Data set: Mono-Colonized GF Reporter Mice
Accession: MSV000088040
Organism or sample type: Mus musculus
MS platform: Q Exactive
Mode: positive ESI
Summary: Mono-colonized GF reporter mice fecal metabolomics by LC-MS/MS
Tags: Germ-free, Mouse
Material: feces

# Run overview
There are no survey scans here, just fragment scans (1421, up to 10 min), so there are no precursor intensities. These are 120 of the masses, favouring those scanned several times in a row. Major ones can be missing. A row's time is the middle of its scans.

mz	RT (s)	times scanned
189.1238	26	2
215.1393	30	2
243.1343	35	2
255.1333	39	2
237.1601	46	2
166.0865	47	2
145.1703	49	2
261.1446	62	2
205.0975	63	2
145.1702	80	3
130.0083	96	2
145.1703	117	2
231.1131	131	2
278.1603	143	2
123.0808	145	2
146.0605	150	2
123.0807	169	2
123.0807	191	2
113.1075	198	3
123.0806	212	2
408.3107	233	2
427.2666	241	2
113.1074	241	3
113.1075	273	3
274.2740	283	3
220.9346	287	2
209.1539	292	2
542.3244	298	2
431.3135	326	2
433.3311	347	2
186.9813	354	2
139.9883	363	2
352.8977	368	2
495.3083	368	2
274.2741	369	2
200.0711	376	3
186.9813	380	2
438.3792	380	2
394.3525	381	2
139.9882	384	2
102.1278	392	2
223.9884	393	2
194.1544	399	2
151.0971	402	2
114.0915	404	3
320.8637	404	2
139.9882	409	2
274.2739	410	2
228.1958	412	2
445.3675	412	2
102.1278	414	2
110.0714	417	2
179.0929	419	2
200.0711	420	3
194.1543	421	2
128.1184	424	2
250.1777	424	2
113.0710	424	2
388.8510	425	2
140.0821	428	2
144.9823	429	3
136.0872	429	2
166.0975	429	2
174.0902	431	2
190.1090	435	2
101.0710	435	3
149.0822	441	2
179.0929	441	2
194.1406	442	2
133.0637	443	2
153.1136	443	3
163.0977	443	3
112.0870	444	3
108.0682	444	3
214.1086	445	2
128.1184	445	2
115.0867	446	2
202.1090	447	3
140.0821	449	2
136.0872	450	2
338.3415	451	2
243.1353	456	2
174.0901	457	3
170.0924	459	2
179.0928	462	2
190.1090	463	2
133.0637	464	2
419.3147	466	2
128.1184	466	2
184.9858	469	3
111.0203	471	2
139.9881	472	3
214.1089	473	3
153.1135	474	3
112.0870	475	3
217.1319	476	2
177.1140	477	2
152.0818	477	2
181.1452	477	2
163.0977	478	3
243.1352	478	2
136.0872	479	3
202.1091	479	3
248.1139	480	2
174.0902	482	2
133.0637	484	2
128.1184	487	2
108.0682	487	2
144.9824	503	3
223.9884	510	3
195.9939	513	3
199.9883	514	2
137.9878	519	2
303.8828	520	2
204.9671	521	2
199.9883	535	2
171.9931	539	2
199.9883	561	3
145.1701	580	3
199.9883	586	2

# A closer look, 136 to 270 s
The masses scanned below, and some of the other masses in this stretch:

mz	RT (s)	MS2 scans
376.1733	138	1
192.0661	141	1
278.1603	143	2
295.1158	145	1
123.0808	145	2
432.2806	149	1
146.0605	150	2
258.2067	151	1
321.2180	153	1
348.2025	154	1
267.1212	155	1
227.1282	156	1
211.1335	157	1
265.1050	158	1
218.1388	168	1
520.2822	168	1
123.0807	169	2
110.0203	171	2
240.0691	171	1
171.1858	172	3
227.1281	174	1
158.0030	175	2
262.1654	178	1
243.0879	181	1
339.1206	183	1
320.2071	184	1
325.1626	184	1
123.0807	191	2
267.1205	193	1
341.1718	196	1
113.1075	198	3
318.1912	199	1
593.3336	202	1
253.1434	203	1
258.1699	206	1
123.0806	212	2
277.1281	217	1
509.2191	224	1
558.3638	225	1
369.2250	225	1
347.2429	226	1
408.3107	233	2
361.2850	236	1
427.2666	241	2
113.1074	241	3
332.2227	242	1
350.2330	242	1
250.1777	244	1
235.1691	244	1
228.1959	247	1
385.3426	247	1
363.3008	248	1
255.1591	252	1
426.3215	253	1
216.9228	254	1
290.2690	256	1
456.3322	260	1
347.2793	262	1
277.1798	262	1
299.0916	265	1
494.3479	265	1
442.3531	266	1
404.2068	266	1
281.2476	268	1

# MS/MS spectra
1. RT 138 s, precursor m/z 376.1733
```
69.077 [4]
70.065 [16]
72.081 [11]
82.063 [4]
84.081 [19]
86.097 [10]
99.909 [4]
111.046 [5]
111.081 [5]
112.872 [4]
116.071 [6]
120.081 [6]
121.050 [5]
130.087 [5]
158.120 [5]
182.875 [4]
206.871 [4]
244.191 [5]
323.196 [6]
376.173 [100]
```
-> C18H27NNaO6+; most likely C18H27NO6 as [M+Na]+. No structure assigned. (p = 0.83). Class: Phenols. This ion alone may not settle the call.
Assigned peaks:
  376.173 C18H27NNaO6+ (precursor)
  130.087 C6H12NO2+
  121.050 C4H9O4+
  120.081 C8H10N+
  116.071 C5H10NO2+
  111.081 C7H11O+
  86.097 C5H12N+
  84.081 C5H10N+
  82.063 C3H9NNa+
  72.081 C4H10N+
  70.065 C4H8N+

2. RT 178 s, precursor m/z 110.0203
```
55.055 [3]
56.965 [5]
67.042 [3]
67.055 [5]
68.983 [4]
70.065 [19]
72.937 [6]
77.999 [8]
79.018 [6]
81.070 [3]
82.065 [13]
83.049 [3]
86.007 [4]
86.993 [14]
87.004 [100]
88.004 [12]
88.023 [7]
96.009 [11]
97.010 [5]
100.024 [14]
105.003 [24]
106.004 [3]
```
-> Likely inorganic or metal-containing ion. (p = 0.91)

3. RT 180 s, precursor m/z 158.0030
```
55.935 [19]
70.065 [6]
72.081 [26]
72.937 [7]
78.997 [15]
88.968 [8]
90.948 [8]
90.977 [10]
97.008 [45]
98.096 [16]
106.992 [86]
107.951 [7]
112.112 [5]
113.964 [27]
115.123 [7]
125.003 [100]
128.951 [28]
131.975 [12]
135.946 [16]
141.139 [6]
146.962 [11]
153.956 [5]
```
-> No annotation.

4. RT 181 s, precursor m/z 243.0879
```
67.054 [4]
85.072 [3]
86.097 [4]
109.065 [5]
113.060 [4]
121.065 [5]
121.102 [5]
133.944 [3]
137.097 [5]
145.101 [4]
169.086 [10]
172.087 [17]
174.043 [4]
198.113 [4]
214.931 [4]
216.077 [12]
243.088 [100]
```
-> [M+H]+ of C12H10N4O2; a weak lead is lumichrome, Cc1cc2nc3[nH]c(=O)[nH]c(=O)c3nc2cc1C or something close to it.

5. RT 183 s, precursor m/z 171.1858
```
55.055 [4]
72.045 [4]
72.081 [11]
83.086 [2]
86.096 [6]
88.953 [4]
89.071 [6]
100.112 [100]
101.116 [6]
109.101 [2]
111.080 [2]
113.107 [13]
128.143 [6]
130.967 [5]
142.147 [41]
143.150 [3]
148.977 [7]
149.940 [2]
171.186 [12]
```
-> C10H23N2+; most likely C10H22N2 as [M+H]+. No structure assigned. (p = 0.89).
Ranked candidates for C10H22N2 [M+H]+:
  N,N,N',N'-tetraethylethene-1,2-diamine, CCN(C=CN(CC)CC)CC 17%
  none of these 83%
Assigned peaks:
  171.186 C10H23N2+ (precursor)
  128.143 C8H18N+
  113.107 C6H13N2+
  100.112 C6H14N+
  86.096 C5H12N+
  72.081 C4H10N+

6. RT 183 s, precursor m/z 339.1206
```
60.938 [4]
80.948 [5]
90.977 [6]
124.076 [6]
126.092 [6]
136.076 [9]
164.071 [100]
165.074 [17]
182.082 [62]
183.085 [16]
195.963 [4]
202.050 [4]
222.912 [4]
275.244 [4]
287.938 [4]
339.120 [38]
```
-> Ion formula C18H20NaO5+; adduct and structure open. This ion alone may not settle the call. Some main peaks are unassigned, so the spectrum may be mixed.

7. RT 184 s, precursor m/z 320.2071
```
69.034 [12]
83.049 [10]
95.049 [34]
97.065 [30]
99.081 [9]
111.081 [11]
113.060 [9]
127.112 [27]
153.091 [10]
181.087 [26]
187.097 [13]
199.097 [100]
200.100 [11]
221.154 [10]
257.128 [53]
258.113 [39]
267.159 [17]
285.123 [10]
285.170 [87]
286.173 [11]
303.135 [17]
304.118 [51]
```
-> Ion formula probably C15H30NO6+. This scan alone may not settle the call.

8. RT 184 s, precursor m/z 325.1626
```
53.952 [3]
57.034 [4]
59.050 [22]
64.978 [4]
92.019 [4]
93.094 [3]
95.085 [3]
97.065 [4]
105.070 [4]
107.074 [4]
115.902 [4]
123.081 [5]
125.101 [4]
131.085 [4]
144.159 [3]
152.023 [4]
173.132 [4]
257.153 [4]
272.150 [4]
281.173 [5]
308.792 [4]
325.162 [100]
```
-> Ion formula probably C15H26NaO6+. This scan alone may not settle the call. (p = 0.73).
Assigned peaks:
  325.162 C15H26NaO6+ (precursor)
  281.173 C14H26NaO4+
  173.132 C13H17+
  131.085 C10H11+
  123.081 C8H11O+
  105.070 C8H9+
  97.065 C6H9O+
  95.085 C7H11+
  59.050 C3H7O+
  57.034 C3H5O+

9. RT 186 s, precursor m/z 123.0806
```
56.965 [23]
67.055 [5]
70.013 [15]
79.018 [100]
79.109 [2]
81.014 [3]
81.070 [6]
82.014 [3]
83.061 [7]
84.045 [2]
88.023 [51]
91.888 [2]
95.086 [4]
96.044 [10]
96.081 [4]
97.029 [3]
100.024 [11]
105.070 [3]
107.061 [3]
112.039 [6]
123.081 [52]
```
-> C8H11O+; most likely C8H10O as [M+H]+. No structure assigned.

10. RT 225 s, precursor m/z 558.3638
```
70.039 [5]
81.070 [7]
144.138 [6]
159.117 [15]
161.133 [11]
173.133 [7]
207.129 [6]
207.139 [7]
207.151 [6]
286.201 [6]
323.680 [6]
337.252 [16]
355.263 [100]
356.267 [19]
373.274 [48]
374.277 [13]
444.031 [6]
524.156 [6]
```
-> Ion formula probably C29H52NO9+. Some main peaks are unassigned, so the spectrum may be mixed.

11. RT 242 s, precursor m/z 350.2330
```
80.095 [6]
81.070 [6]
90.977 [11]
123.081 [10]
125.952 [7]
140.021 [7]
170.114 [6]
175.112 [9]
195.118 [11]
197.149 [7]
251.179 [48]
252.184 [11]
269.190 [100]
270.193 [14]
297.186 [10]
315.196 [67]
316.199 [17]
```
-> [M+NH4]+ of C20H28O4; a weak lead is CC(C)(O)c1ccc2c(c1)C(O)CC1C(C)(C(=O)O)CCCC21C or something close to it. (p = 0.63).
Ranked candidates for C20H28O4 [M+NH4]+:
  CC(C)(O)c1ccc2c(c1)C(O)CC1C(C)(C(=O)O)CCCC21C 27%
  CC(CO)c1ccc2c(c1)C(O)CC1C(C)(C(=O)O)CCCC21C 12%
  1beta,7beta-Dihydroxydehydroabietic acid, CC(C)c1ccc2c(c1)C(O)CC1C(C)(C(=O)O)CCC(O)C21C 5%
  CC(C)(O)c1ccc2c(c1)CCC1C(C)(C(=O)O)CCC(O)C21C 3%
  CC(O)(CO)c1ccc2c(c1)CCC1C(C)(C(=O)O)CCCC21C 3%
  none of these 50%
Assigned peaks:
  315.196 C20H27O3+
  297.186 C20H25O2+
  269.190 C19H25O+
  251.179 C19H23+
  175.112 C12H15O+
  123.081 C8H11O+
  81.070 C6H9+

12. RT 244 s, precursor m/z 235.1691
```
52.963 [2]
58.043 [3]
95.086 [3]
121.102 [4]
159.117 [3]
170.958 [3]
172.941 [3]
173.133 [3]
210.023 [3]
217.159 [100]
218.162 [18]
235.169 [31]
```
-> C15H23O2+; most likely C15H22O2 as [M+H]+. No structure assigned. (p = 0.96).
Ranked candidates for C15H22O2 [M+H]+:
  3,5-Di-tert-butylbenzoic acid, CC(C)(C)c1cc(C(=O)O)cc(C(C)(C)C)c1 8%
  3,5-Di-tert-butylsalicylaldehyde, CC(C)(C)c1cc(C=O)c(O)c(C(C)(C)C)c1 3%
  none of these 89%
Assigned peaks:
  235.169 C15H23O2+ (precursor)
  217.159 C15H21O+

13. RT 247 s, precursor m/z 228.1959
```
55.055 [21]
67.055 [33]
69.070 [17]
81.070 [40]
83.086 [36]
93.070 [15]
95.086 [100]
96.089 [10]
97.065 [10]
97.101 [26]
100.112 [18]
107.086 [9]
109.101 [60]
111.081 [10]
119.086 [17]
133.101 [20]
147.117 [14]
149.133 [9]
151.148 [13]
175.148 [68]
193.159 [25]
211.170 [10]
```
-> Ion formula C13H26NO2+; adduct and structure open. (p = 1.00).
Assigned peaks:
  211.170 C13H23O2+
  193.159 C13H21O+
  175.148 C13H19+
  151.148 C11H19+
  149.133 C11H17+
  147.117 C11H15+
  133.101 C10H13+
  119.086 C9H11+
  111.081 C7H11O+
  109.101 C8H13+
  107.086 C8H11+
  100.112 C6H14N+
  97.101 C7H13+
  97.065 C6H9O+
  95.086 C7H11+
  93.070 C7H9+
  83.086 C6H11+
  81.070 C6H9+
  69.070 C5H9+
  67.055 C5H7+
  55.055 C4H7+

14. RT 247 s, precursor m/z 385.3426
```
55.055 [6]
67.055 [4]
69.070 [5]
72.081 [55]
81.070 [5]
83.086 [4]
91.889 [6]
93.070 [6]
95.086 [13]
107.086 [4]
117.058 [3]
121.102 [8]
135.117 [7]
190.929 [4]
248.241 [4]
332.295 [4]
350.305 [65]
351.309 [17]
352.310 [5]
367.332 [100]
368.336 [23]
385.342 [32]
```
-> C22H45N2O3+; most likely C22H44N2O3 as [M+H]+. No structure assigned. (p = 0.97).
Assigned peaks:
  385.342 C22H45N2O3+ (precursor)
  367.332 C22H43N2O2+
  350.305 C22H40NO2+
  135.117 C10H15+
  121.102 C9H13+
  95.086 C7H11+
  93.070 C7H9+
  83.086 C6H11+
  81.070 C6H9+
  72.081 C4H10N+
  69.070 C5H9+
  55.055 C4H7+

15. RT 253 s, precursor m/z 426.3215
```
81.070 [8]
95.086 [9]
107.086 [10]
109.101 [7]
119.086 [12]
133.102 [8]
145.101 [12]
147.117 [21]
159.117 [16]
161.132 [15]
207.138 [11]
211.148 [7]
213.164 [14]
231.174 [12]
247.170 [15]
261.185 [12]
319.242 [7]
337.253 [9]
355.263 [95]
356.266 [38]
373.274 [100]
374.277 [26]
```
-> [M+NH4]+ of C24H40O5: cholic acid, CC(CCC(=O)O)C1CCC2C3C(O)CC4CC(O)CCC4(C)C3CC(O)C12C, or an isomer much like it. (p = 0.97). Class: Steroids and steroid derivatives.
Ranked candidates for C24H40O5 [M+NH4]+:
  cholic acid, CC(CCC(=O)O)C1CCC2C3C(O)CC4CC(O)CCC4(C)C3CC(O)C12C 44%
  Muricholic acid, CC(CCC(=O)O)C1CCC2C3C(O)C(O)C4CC(O)CCC4(C)C3CCC12C 10%
  CC(CCC(=O)O)C1C(O)CC2C3C(O)CC4CCCCC4(C)C3CC(O)C21C 7%
  CC(CCC(=O)O)C1CC(O)C2C3CCC4CC(O)CCC4(C)C3C(O)CC12C 5%
  1,3,12-Trihydroxycholan-24-oic acid, CC(CCC(=O)O)C1CCC2C3CCC4CC(O)CC(O)C4(C)C3CC(O)C12C 4%
  none of these 30%
Assigned peaks:
  373.274 C24H37O3+
  355.263 C24H35O2+
  337.253 C24H33O+
  231.174 C16H23O+
  213.164 C16H21+
  211.148 C16H19+
  207.138 C13H19O2+
  161.132 C12H17+
  159.117 C12H15+
  147.117 C11H15+
  145.101 C11H13+
  133.102 C10H13+
  119.086 C9H11+
  109.101 C8H13+
  107.086 C8H11+
  95.086 C7H11+
  81.070 C6H9+

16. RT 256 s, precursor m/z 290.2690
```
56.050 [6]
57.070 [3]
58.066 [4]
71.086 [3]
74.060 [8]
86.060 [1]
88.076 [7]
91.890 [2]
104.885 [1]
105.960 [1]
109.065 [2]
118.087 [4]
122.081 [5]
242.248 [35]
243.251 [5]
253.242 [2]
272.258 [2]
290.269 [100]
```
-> C16H36NO3+; most likely C16H35NO3 as [M+H]+. No structure assigned. (p = 0.90). Class: Organonitrogen compounds.
Ranked candidates for C16H35NO3 [M+H]+:
  N,N-bis(2-hydroxyethyl)dodecan-1-amine oxide, CCCCCCCCCCCC[N+]([O-])(CCO)CCO 49%
  none of these 51%
Assigned peaks:
  290.269 C16H36NO3+ (precursor)
  272.258 C16H34NO2+
  242.248 C15H32NO+
  122.081 C4H12NO3+
  118.087 C5H12NO2+
  109.065 C7H9O+
  88.076 C4H10NO+
  86.060 C4H8NO+
  74.060 C3H8NO+
  71.086 C5H11+
  58.066 C3H8N+
  57.070 C4H9+
  56.050 C3H6N+

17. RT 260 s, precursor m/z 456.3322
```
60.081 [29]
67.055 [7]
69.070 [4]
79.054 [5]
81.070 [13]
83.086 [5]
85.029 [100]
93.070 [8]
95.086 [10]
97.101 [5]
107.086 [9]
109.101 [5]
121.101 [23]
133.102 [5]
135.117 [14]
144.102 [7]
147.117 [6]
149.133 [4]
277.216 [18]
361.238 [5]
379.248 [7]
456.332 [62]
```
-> acylcarnitine; CAR 18:2;O2; C25H45NO6; [M+H]+.
Assigned peaks:
  456.332 C25H46NO6+ (precursor)
  379.248 C22H35O5+
  361.238 C22H33O4+
  277.216 C18H29O2+
  149.133 C11H17+
  147.117 C11H15+
  144.102 C7H14NO2+
  135.117 C10H15+
  133.102 C10H13+
  121.101 C9H13+
  109.101 C8H13+
  107.086 C8H11+
  97.101 C7H13+
  95.086 C7H11+
  93.070 C7H9+
  85.029 C4H5O2+
  83.086 C6H11+
  81.070 C6H9+
  79.054 C6H7+
  69.070 C5H9+
  67.055 C5H7+
  60.081 C3H10N+

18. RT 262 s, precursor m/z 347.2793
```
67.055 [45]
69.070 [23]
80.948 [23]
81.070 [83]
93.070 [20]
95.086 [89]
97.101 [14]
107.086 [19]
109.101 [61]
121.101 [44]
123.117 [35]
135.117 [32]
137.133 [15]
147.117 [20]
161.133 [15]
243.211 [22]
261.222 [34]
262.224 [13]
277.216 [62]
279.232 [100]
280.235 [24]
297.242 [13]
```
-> C19H39O5+; most likely C19H38O5 as [M+H]+. No structure assigned. (p = 0.96). Class: Fatty Acyls.
Ranked candidates for C19H38O5 [M+H]+:
  methyl 9,10,18-trihydroxyoctadecanoate, COC(=O)CCCCCCCC(O)C(O)CCCCCCCCO 4%
  9,18-dihydroxy-10-methoxyoctadecanoic acid, COC(CCCCCCCCO)C(O)CCCCCCCC(=O)O 4%
  10,18-dihydroxy-9-methoxyoctadecanoic acid, COC(CCCCCCCC(=O)O)C(O)CCCCCCCCO 4%
  none of these 88%
Assigned peaks:
  297.242 C18H33O3+
  279.232 C18H31O2+
  277.216 C18H29O2+
  261.222 C18H29O+
  243.211 C18H27+
  161.133 C12H17+
  147.117 C11H15+
  137.133 C10H17+
  135.117 C10H15+
  123.117 C9H15+
  121.101 C9H13+
  109.101 C8H13+
  107.086 C8H11+
  97.101 C7H13+
  95.086 C7H11+
  93.070 C7H9+
  81.070 C6H9+
  69.070 C5H9+
  67.055 C5H7+

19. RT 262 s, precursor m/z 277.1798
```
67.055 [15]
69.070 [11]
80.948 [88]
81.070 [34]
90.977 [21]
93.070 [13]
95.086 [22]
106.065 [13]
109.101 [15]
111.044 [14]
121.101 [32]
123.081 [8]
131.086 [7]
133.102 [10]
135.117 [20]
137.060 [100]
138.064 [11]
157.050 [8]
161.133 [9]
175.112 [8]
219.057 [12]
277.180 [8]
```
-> Ion formula C17H25O3+; adduct and structure open. (p = 1.00).
Ranked candidates for C17H24O3 [M+H]+:
  shogaol, CCCCCC=CC(=O)CCc1ccc(O)c(OC)c1 22%
  none of these 78%
Assigned peaks:
  277.180 C17H25O3+ (precursor)
  175.112 C12H15O+
  161.133 C12H17+
  137.060 C8H9O2+
  135.117 C10H15+
  133.102 C10H13+
  131.086 C10H11+
  123.081 C8H11O+
  121.101 C9H13+
  111.044 C6H7O2+
  109.101 C8H13+
  95.086 C7H11+
  93.070 C7H9+
  81.070 C6H9+
  69.070 C5H9+
  67.055 C5H7+

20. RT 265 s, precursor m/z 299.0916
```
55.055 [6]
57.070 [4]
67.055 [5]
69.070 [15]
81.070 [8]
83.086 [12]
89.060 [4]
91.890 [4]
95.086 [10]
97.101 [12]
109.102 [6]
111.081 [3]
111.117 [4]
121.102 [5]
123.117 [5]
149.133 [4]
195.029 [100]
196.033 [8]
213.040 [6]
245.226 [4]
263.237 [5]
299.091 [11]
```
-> C17H15O5+; most likely C17H14O5 as [M+H]+. No structure assigned. (p = 0.90).
Assigned peaks:
  299.091 C17H15O5+ (precursor)
  195.029 C9H7O5+
  81.070 C6H9+
  69.070 C5H9+
  67.055 C5H7+
  55.055 C4H7+

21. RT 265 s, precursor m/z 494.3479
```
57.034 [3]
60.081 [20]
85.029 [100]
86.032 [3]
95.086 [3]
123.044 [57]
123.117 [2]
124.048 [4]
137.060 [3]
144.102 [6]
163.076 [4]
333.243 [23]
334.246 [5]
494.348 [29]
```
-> Fragments are those of a acylcarnitine. Mass fits CAR 21:4;O2, C28H47NO6, as [M+H]+.
Assigned peaks:
  494.348 C28H48NO6+ (precursor)
  333.243 C21H33O3+
  144.102 C7H14NO2+
  123.044 C7H7O2+
  85.029 C4H5O2+
  60.081 C3H10N+

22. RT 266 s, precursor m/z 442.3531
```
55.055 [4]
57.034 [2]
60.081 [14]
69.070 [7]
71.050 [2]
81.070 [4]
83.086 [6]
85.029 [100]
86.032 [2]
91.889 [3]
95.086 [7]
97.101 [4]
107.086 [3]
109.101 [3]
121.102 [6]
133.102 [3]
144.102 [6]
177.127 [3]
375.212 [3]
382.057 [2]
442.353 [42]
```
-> Lipid: CAR 18:1;O (C25H47NO5, [M+H]+).
Assigned peaks:
  442.353 C25H48NO5+ (precursor)
  144.102 C7H14NO2+
  121.102 C9H13+
  97.101 C7H13+
  95.086 C7H11+
  85.029 C4H5O2+
  83.086 C6H11+
  69.070 C5H9+
  60.081 C3H10N+
  55.055 C4H7+

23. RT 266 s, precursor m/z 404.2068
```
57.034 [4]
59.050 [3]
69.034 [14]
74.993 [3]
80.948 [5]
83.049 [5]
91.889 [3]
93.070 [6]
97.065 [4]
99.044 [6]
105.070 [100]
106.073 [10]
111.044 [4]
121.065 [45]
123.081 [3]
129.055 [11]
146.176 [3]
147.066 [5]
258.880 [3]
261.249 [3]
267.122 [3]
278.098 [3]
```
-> Ion formula C22H30NO6+; adduct and structure open. (p = 1.00).
Assigned peaks:
  147.066 C6H11O4+
  129.055 C6H9O3+
  121.065 C8H9O+
  105.070 C8H9+
  99.044 C5H7O2+
  93.070 C7H9+
  83.049 C5H7O+
  69.034 C4H5O+

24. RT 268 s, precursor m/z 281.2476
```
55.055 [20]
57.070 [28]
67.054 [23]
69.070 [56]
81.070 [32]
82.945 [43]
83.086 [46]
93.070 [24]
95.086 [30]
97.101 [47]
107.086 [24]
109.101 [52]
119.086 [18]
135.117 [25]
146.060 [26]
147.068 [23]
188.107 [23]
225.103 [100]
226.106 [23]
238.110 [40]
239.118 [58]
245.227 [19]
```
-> Ion formula C18H33O2+; adduct and structure open. (p = 0.99).
Assigned peaks:
  245.227 C18H29+
  135.117 C10H15+
  119.086 C9H11+
  109.101 C8H13+
  107.086 C8H11+
  97.101 C7H13+
  95.086 C7H11+
  93.070 C7H9+
  83.086 C6H11+
  81.070 C6H9+
  69.070 C5H9+
  67.054 C5H7+
  57.070 C4H9+
  55.055 C4H7+

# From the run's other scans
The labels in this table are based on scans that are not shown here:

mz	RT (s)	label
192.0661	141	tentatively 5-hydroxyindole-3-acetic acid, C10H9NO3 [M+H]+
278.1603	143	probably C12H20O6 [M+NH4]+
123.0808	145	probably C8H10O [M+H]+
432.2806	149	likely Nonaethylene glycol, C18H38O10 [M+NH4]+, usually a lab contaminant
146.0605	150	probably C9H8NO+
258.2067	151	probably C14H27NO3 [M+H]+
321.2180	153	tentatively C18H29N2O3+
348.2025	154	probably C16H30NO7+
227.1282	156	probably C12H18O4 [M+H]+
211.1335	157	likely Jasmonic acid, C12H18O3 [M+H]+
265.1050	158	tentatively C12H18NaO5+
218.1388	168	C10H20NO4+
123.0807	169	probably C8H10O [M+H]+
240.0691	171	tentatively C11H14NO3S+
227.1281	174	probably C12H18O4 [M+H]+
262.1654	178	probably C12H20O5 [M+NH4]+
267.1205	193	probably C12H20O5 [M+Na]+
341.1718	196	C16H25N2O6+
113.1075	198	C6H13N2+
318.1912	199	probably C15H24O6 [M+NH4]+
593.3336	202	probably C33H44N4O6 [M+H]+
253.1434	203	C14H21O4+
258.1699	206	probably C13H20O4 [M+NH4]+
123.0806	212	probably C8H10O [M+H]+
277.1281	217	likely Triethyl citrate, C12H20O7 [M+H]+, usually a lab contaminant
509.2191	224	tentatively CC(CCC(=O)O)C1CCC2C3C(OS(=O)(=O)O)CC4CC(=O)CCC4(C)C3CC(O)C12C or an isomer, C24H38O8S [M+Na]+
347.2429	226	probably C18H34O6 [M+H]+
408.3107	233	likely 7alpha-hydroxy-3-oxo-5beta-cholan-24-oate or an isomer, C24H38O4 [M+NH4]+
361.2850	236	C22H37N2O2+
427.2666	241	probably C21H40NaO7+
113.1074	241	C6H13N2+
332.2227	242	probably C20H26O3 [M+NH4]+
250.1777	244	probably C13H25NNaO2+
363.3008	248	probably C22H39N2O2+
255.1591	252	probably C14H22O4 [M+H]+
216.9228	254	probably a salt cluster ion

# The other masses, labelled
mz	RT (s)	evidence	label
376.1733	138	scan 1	probably C18H27NO6 [M+Na]+
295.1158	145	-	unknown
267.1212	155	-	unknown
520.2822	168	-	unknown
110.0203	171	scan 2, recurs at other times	probably an inorganic or metal-containing ion (perhaps background, or a peak's tail)
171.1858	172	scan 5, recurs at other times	probably C10H22N2 [M+H]+ (perhaps background, or a peak's tail)
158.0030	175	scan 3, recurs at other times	unknown (perhaps background, or a peak's tail)
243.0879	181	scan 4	tentatively lumichrome or an isomer, C12H10N4O2 [M+H]+
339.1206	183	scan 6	probably C18H20NaO5+ (the spectrum may be mixed)
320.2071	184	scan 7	tentatively C15H30NO6+
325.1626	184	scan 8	tentatively C15H26NaO6+
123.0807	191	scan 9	probably C8H10O [M+H]+
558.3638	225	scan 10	tentatively C29H52NO9+ (the spectrum may be mixed)
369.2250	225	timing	probably [M+Na]+ of the molecule that gives 347.2429 (C18H34O6)
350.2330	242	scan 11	tentatively CC(C)(O)c1ccc2c(c1)C(O)CC1C(C)(C(=O)O)CCCC21C or an isomer, C20H28O4 [M+NH4]+
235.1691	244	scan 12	probably C15H22O2 [M+H]+
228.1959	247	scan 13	C13H26NO2+
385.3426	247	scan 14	probably C22H44N2O3 [M+H]+
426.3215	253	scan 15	cholic acid or an isomer, C24H40O5 [M+NH4]+
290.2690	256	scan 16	probably C16H35NO3 [M+H]+
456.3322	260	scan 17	CAR 18:2;O2, C25H45NO6 [M+H]+
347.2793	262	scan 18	probably C19H38O5 [M+H]+
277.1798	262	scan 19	C17H25O3+
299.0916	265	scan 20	probably C17H14O5 [M+H]+
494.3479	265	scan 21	CAR 21:4;O2, C28H47NO6 [M+H]+
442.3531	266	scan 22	CAR 18:1;O, C25H47NO5 [M+H]+
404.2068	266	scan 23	C22H30NO6+
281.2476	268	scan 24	C18H33O2+

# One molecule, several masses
- At 226 s, 2 masses probably come from one molecule, C18H34O6: 347.2429 [M+H]+ and 369.2250 [M+Na]+.